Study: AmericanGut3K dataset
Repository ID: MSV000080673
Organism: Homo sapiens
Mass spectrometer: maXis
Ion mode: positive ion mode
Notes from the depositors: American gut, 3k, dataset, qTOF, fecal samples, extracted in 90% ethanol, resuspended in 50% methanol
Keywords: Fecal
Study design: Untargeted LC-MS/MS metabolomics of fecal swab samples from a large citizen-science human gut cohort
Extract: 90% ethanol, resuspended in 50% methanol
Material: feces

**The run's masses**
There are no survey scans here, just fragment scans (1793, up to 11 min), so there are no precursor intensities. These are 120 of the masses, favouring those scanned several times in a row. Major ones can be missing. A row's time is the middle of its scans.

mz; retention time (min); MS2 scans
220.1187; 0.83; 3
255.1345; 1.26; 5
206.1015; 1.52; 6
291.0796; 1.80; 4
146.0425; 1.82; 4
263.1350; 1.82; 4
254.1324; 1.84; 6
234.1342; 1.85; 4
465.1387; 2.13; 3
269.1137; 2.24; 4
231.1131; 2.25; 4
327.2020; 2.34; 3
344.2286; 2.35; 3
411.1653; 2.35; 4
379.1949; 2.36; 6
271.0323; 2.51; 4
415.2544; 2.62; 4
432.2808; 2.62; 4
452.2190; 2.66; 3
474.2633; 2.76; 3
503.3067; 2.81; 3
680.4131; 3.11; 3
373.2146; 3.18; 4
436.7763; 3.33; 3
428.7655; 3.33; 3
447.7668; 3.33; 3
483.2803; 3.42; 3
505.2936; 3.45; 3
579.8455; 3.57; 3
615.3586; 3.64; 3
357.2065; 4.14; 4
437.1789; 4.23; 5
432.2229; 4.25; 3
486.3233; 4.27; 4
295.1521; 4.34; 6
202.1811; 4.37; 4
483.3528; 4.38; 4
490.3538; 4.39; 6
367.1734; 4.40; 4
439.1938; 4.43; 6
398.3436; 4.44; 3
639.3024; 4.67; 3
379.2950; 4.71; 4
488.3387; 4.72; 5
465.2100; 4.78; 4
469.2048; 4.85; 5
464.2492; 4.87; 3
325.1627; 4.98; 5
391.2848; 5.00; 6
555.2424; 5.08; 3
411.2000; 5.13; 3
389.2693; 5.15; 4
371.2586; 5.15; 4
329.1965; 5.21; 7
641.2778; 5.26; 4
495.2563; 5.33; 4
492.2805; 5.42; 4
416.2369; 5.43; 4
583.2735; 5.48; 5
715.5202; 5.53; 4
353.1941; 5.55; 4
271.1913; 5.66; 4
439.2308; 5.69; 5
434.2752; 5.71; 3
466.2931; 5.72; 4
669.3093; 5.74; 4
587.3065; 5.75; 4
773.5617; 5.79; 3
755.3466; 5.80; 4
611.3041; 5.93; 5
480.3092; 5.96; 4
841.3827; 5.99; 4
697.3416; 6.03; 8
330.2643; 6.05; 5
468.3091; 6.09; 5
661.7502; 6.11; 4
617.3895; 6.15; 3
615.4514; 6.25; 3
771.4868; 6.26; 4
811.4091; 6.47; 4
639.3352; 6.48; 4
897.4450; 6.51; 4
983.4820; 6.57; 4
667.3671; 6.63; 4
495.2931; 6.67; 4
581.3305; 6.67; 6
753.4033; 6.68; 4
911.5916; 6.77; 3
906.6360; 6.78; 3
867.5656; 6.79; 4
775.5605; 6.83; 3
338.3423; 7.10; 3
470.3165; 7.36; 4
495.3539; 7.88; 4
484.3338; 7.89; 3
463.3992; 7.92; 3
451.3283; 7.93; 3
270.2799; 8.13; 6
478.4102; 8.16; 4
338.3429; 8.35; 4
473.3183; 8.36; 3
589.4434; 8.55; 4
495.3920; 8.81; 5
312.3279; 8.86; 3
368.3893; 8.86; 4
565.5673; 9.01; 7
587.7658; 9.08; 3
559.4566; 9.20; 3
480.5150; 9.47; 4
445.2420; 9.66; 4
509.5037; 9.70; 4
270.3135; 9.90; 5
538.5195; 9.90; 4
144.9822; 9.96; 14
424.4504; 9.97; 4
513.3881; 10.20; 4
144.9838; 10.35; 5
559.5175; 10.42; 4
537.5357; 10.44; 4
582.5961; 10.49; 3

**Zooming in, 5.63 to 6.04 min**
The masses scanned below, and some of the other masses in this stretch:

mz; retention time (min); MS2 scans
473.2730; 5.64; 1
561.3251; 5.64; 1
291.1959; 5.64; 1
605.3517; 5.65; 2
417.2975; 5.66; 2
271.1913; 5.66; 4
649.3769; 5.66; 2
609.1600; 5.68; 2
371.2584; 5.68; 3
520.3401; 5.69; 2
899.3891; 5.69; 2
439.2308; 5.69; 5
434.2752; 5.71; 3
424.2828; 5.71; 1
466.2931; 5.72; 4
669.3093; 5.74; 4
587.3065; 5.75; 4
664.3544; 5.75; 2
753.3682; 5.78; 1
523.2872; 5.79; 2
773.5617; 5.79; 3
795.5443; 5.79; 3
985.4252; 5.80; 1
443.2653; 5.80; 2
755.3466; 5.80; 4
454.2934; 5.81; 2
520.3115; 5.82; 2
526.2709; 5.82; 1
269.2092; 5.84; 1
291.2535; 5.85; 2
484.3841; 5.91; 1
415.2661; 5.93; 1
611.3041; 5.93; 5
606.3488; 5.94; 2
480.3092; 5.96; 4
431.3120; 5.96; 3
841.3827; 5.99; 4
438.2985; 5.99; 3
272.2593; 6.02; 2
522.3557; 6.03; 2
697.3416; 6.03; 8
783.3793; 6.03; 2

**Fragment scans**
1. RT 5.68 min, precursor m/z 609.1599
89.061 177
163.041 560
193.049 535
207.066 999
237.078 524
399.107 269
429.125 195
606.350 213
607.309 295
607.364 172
Tentative composition C31H29O13+.

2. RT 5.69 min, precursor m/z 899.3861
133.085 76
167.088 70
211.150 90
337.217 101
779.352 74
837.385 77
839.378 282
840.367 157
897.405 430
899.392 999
Tentative composition C41H64NaO20+. This scan alone may not settle the call.

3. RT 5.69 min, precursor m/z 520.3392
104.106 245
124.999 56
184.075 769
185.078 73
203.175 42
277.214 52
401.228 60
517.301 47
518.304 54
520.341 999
A weak lead: LPC 18:2, C26H50NO7P, [M+H]+.
Peak formulas, by exact mass:
- 520.341 = C26H51NO7P+ (precursor)
- 277.214 = C18H29O2+
- 184.075 = C12H10NO+
- 124.999 = C2H6O4P+
- 104.106 = C5H14NO+

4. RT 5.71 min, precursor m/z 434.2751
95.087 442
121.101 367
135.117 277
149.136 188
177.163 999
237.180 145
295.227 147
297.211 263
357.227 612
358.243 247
Tentative composition C21H40NO8+.
Peak formulas, by exact mass:
- 357.227 = C19H33O6+
- 295.227 = C18H31O3+
- 177.163 = C13H21+
- 135.117 = C10H15+
- 121.101 = C9H13+
Chance of each structure for C21H36O8 [M+NH4]+:
- 0.15 CC(=CCCC(C)OC1OC(CO)C(O)C(O)C1O)CCC1CC(=O)OC1(C)C
- 0.03 CC(=O)OC1C(O)C(CO)OC(OC(C)CCC2=C(C)CC(O)CC2(C)C)C1O (in silico)
- 0.82 none of these

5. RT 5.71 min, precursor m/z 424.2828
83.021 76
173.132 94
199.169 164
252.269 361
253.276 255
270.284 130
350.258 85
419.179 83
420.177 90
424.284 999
Tentative composition C20H43NO6P+. This scan alone may not settle the call.

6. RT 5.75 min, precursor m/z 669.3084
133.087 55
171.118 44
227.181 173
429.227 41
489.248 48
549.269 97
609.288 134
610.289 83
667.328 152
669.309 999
Tentative composition C31H50NaO14+. This scan alone may not settle the call.

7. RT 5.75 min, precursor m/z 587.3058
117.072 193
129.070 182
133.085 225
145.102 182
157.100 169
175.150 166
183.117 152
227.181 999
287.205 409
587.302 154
Tentative composition C29H47O12+. This scan alone may not settle the call.

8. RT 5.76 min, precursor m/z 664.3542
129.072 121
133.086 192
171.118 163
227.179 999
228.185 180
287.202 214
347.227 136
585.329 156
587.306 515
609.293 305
Tentative composition C31H54NO14+. This ion alone may not settle the call.
Peak formulas, by exact mass:
- 587.306 = C29H47O12+
- 585.329 = C30H49O11+
- 227.179 = C17H23+

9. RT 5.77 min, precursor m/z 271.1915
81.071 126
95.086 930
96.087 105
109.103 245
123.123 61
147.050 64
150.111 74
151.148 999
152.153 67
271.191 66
Composition C15H27O4+; not identified further. This scan alone may not settle the call.

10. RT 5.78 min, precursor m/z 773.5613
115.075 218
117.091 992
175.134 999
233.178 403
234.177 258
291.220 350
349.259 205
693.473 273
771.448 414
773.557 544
Tentative composition C39H81O14+.
Peak formulas, by exact mass:
- 773.557 = C39H81O14+ (precursor)
- 693.473 = C36H69O12+
- 349.259 = C18H37O6+
- 175.134 = C9H19O3+
- 117.091 = C6H13O2+
- 115.075 = C6H11O2+
Chance of each structure for C39H80O14 [M+H]+:
- 0.37 CC(O)COC(C)COC(C)COC(C)COC(C)COC(C)COC(C)COC(C)COC(C)COC(C)COC(C)COC(C)COC(C)CO
- 0.63 none of these

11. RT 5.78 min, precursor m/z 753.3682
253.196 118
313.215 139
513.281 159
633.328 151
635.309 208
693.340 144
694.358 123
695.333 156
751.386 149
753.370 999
Tentative composition C36H58NaO15+. This scan alone may not settle the call.

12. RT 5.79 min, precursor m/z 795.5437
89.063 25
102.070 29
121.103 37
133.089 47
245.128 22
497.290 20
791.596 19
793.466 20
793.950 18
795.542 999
Tentative composition C39H80NaO14+. This ion alone may not settle the call.

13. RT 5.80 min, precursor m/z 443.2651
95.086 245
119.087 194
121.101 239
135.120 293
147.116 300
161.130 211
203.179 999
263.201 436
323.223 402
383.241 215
Tentative composition C23H39O8+.

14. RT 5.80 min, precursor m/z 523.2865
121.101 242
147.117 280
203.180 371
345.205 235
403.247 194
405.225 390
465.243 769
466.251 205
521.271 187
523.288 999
C26H44NaO9+; most likely C26H44O9 as [M+Na]+. No structure assigned.
Peak formulas, by exact mass:
- 523.288 = C26H44NaO9+ (precursor)
- 466.251 = C23H39NaO8+•
- 465.243 = C23H38NaO8+
- 345.205 = C19H30NaO4+
- 203.180 = C15H23+
- 147.117 = C11H15+
- 121.101 = C9H13+

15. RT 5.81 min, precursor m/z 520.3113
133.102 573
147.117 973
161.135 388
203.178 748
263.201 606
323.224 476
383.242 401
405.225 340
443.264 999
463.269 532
Composition C25H46NO10+; not identified further. This scan alone may not settle the call.
Peak formulas, by exact mass:
- 443.264 = C23H39O8+
- 405.225 = C23H33O6+
- 383.242 = C21H35O6+
- 323.224 = C22H29NO+•
- 263.201 = C17H27O2+
- 203.178 = C15H23+
- 147.117 = C11H15+

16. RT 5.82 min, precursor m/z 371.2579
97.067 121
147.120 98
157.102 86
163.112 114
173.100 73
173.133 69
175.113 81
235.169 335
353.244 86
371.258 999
Composition C24H35O3+; not identified further.

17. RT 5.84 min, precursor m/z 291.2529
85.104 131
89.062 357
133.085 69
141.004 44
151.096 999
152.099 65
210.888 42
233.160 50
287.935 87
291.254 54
C16H35O4+; most likely C16H34O4 as [M+H]+. No structure assigned. This scan alone may not settle the call.
Peak formulas, by exact mass:
- 291.254 = C16H35O4+ (precursor)
- 151.096 = C6H15O4+
Chance of each structure for C16H34O4 [M+H]+:
- 0.24 2-[2-(2-decoxyethoxy)ethoxy]ethanol, CCCCCCCCCCOCCOCCOCCO
- 0.76 none of these

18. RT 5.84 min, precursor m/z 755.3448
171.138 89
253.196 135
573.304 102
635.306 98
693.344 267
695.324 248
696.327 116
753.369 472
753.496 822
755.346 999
Tentative composition C35H56NaO16+. This ion alone may not settle the call.

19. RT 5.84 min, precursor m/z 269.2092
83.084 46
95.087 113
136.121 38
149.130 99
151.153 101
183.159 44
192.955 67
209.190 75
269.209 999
Tentative composition C16H29O3+. This scan alone may not settle the call.

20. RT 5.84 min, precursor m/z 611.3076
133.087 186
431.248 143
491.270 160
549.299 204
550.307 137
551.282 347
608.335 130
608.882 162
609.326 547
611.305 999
Tentative composition C29H48NaO12+. This scan alone may not settle the call.

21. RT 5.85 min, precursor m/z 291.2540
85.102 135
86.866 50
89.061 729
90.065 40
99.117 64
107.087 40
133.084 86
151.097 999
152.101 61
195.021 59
C16H35O4+; most likely C16H34O4 as [M+H]+. No structure assigned. This scan alone may not settle the call.
Peak formulas, by exact mass:
- 151.097 = C6H15O4+
- 99.117 = C7H15+
Chance of each structure for C16H34O4 [M+H]+:
- 0.24 2-[2-(2-decoxyethoxy)ethoxy]ethanol, CCCCCCCCCCOCCOCCOCCO
- 0.76 none of these

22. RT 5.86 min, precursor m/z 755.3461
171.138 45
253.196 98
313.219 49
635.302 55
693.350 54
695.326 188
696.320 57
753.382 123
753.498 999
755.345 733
Tentative composition C35H56NaO16+. This ion alone may not settle the call.

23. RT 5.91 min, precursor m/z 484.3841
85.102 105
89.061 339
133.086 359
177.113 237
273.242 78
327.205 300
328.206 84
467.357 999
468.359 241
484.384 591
C24H54NO8+; most likely C24H50O8 as [M+NH4]+. No structure assigned. This scan alone may not settle the call.
Peak formulas, by exact mass:
- 484.384 = C24H54NO8+ (precursor)
- 467.357 = C24H51O8+
- 89.061 = C4H9O2+
- 85.102 = C6H13+
Chance of each structure for C24H50O8 [M+NH4]+:
- 0.24 CCCCCCCCCCOCCOCCOCCOCCOCCOCCOCCO
- 0.04 CCCCCCCCCCC(O)COCCOCCOCCOCCOCCOCCO
- 0.03 CCCCCC(CCCC)OCCOCCOCCOCCOCCOCCOCCO
- 0.69 none of these

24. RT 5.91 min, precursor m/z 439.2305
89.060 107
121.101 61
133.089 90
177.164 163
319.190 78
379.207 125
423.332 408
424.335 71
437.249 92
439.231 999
Tentative composition C21H36NaO8+. This scan alone may not settle the call.

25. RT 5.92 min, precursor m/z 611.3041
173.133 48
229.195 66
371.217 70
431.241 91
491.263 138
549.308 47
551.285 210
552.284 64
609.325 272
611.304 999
Tentative composition C29H48NaO12+. This scan alone may not settle the call.
Peak formulas, by exact mass:
- 611.304 = C29H48NaO12+ (precursor)
- 431.241 = C23H36NaO6+
- 371.217 = C21H32NaO4+
- 229.195 = C17H25+

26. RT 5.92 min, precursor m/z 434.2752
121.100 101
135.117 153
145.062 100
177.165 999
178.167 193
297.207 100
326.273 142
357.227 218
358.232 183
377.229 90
C21H40NO8+; most likely C21H36O8 as [M+NH4]+. No structure assigned.

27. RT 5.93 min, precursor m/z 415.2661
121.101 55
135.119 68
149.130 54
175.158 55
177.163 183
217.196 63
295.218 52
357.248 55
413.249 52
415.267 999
Tentative composition C22H39O7+. This scan alone may not settle the call.

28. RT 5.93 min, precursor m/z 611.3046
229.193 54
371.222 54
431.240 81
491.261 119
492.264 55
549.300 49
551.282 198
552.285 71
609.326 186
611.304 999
Tentative composition C29H48NaO12+. This scan alone may not settle the call.
Peak formulas, by exact mass:
- 611.304 = C29H48NaO12+ (precursor)
- 551.282 = C27H44NaO10+
- 549.300 = C28H46NaO9+
- 431.240 = C23H36NaO6+

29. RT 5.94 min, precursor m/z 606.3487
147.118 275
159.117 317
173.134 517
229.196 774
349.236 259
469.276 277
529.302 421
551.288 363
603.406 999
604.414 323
Tentative composition C29H52NO12+. This scan alone may not settle the call.

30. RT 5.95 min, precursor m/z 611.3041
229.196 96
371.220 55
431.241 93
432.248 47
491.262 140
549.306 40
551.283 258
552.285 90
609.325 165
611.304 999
Tentative composition C29H48NaO12+. This scan alone may not settle the call.
Peak formulas, by exact mass:
- 611.304 = C29H48NaO12+ (precursor)
- 549.306 = C28H46NaO9+
- 432.248 = C23H37NaO6+•
- 431.241 = C23H36NaO6+
- 371.220 = C21H32NaO4+

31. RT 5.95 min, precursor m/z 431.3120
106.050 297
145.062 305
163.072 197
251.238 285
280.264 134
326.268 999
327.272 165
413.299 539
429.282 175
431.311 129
Tentative composition C22H43N2O6+. This scan alone may not settle the call.
Peak formulas, by exact mass:
- 431.311 = C22H43N2O6+ (precursor)
- 413.299 = C22H41N2O5+
- 326.268 = C19H36NO3+
- 280.264 = C18H34NO+
- 106.050 = C3H8NO3+

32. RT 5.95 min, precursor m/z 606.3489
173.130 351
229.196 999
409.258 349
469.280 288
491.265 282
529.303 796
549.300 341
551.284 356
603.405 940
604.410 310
Tentative composition C29H52NO12+. This scan alone may not settle the call.

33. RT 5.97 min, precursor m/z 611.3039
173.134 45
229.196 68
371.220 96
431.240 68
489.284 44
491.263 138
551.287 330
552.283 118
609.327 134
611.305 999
Tentative composition C29H48NaO12+. This scan alone may not settle the call.
Peak formulas, by exact mass:
- 611.305 = C29H48NaO12+ (precursor)
- 551.287 = C29H43O10+
- 431.240 = C23H36NaO6+
- 371.220 = C21H32NaO4+
- 229.196 = C17H25+

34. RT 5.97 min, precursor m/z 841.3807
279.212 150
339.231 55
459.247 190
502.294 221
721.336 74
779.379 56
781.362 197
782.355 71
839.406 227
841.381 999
Tentative composition C41H54N8NaO10+. This scan alone may not settle the call.
Peak formulas, by exact mass:
- 841.381 = C41H54N8NaO10+ (precursor)
- 782.355 = C40H51N6NaO9+•
- 781.362 = C39H50N8NaO8+
- 279.212 = C10H27N6O3+

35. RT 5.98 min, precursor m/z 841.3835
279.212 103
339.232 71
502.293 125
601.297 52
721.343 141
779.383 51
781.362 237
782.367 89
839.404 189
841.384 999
Tentative composition C41H54N8NaO10+. This scan alone may not settle the call.
Peak formulas, by exact mass:
- 841.384 = C41H54N8NaO10+ (precursor)
- 781.362 = C39H50N8NaO8+
- 779.383 = C40H52N8NaO7+

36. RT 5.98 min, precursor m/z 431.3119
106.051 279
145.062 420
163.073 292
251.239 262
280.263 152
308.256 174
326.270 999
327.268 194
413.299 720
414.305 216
Tentative composition C22H43N2O6+. This scan alone may not settle the call.
Peak formulas, by exact mass:
- 413.299 = C22H41N2O5+
- 326.270 = C19H36NO3+
- 308.256 = C19H34NO2+
- 280.263 = C18H34NO+

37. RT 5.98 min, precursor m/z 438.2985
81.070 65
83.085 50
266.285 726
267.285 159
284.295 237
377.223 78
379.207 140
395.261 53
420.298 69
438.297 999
A weak lead: LPE O-16:1, C21H44NO6P, [M+H]+.
Peak formulas, by exact mass:
- 438.297 = C21H45NO6P+ (precursor)
- 284.295 = C18H38NO+
- 266.285 = C18H36N+
- 83.085 = C6H11+
- 81.070 = C6H9+

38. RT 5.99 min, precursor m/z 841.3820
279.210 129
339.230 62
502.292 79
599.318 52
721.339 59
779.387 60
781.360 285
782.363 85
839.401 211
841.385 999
Tentative composition C41H54N8NaO10+. This scan alone may not settle the call.
Peak formulas, by exact mass:
- 841.385 = C41H54N8NaO10+ (precursor)
- 781.360 = C39H50N8NaO8+
- 779.387 = C40H52N8NaO7+
- 279.210 = C21H27+

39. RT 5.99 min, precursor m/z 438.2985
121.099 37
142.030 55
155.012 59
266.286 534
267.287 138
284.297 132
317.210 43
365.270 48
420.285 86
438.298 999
Composition C21H45NO6P+; not identified further. This scan alone may not settle the call.

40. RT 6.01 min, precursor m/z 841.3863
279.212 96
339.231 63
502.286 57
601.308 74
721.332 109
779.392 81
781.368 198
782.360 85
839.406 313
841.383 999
Tentative composition C41H54N8NaO10+. This scan alone may not settle the call.
Peak formulas, by exact mass:
- 841.383 = C41H54N8NaO10+ (precursor)
- 782.360 = C40H51N6NaO9+•
- 781.368 = C41H49N8O8+
- 339.231 = C23H31O2+
- 279.212 = C10H27N6O3+

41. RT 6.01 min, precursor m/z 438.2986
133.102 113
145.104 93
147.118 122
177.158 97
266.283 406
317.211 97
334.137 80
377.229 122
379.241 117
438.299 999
Composition C21H45NO6P+; not identified further. This scan alone may not settle the call.

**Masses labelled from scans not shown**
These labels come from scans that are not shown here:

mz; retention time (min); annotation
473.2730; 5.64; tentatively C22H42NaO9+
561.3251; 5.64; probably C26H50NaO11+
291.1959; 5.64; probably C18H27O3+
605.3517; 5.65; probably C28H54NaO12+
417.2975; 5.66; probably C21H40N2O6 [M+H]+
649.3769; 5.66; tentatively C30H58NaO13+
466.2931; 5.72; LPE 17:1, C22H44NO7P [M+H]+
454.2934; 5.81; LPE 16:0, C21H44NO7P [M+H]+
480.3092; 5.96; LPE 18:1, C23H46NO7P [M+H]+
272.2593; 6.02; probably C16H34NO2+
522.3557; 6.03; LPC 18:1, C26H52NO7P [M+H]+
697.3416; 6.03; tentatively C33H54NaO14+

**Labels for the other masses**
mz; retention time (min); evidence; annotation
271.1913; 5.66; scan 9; probably C15H27O4+
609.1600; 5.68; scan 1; tentatively C31H29O13+
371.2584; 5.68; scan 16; probably C24H35O3+
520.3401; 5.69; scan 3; tentatively LPC 18:2, C26H50NO7P [M+H]+
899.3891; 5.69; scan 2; tentatively C41H64NaO20+
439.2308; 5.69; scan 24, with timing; probably [M+Na]+ of the molecule that gives 434.2752 (C21H36O8)
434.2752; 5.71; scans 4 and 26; probably C21H36O8 [M+NH4]+
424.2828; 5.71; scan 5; tentatively C20H43NO6P+
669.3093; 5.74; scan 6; tentatively C31H50NaO14+
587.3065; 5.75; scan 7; tentatively C29H47O12+
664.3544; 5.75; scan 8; tentatively C31H54NO14+
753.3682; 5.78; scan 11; tentatively C36H58NaO15+
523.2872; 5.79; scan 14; probably C26H44O9 [M+Na]+
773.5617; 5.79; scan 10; tentatively C39H81O14+
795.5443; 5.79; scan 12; tentatively C39H80NaO14+
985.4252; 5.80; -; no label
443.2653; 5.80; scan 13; tentatively C23H39O8+
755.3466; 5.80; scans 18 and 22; tentatively C35H56NaO16+
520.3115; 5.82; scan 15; probably C25H46NO10+
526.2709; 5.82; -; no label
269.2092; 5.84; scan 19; tentatively C16H29O3+
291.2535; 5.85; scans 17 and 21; probably C16H34O4 [M+H]+
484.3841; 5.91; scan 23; probably C24H50O8 [M+NH4]+
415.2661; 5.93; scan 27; tentatively C22H39O7+
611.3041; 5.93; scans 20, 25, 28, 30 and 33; tentatively C29H48NaO12+
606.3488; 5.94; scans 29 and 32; tentatively C29H52NO12+
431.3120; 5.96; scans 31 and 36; tentatively C22H43N2O6+
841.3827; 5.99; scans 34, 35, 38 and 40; tentatively C41H54N8NaO10+
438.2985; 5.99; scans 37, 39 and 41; tentatively LPE O-16:1, C21H44NO6P [M+H]+
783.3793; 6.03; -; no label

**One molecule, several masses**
- At 5.71 min, 2 masses probably come from one molecule, C21H36O8: 434.2752 [M+NH4]+ and 439.2308 [M+Na]+.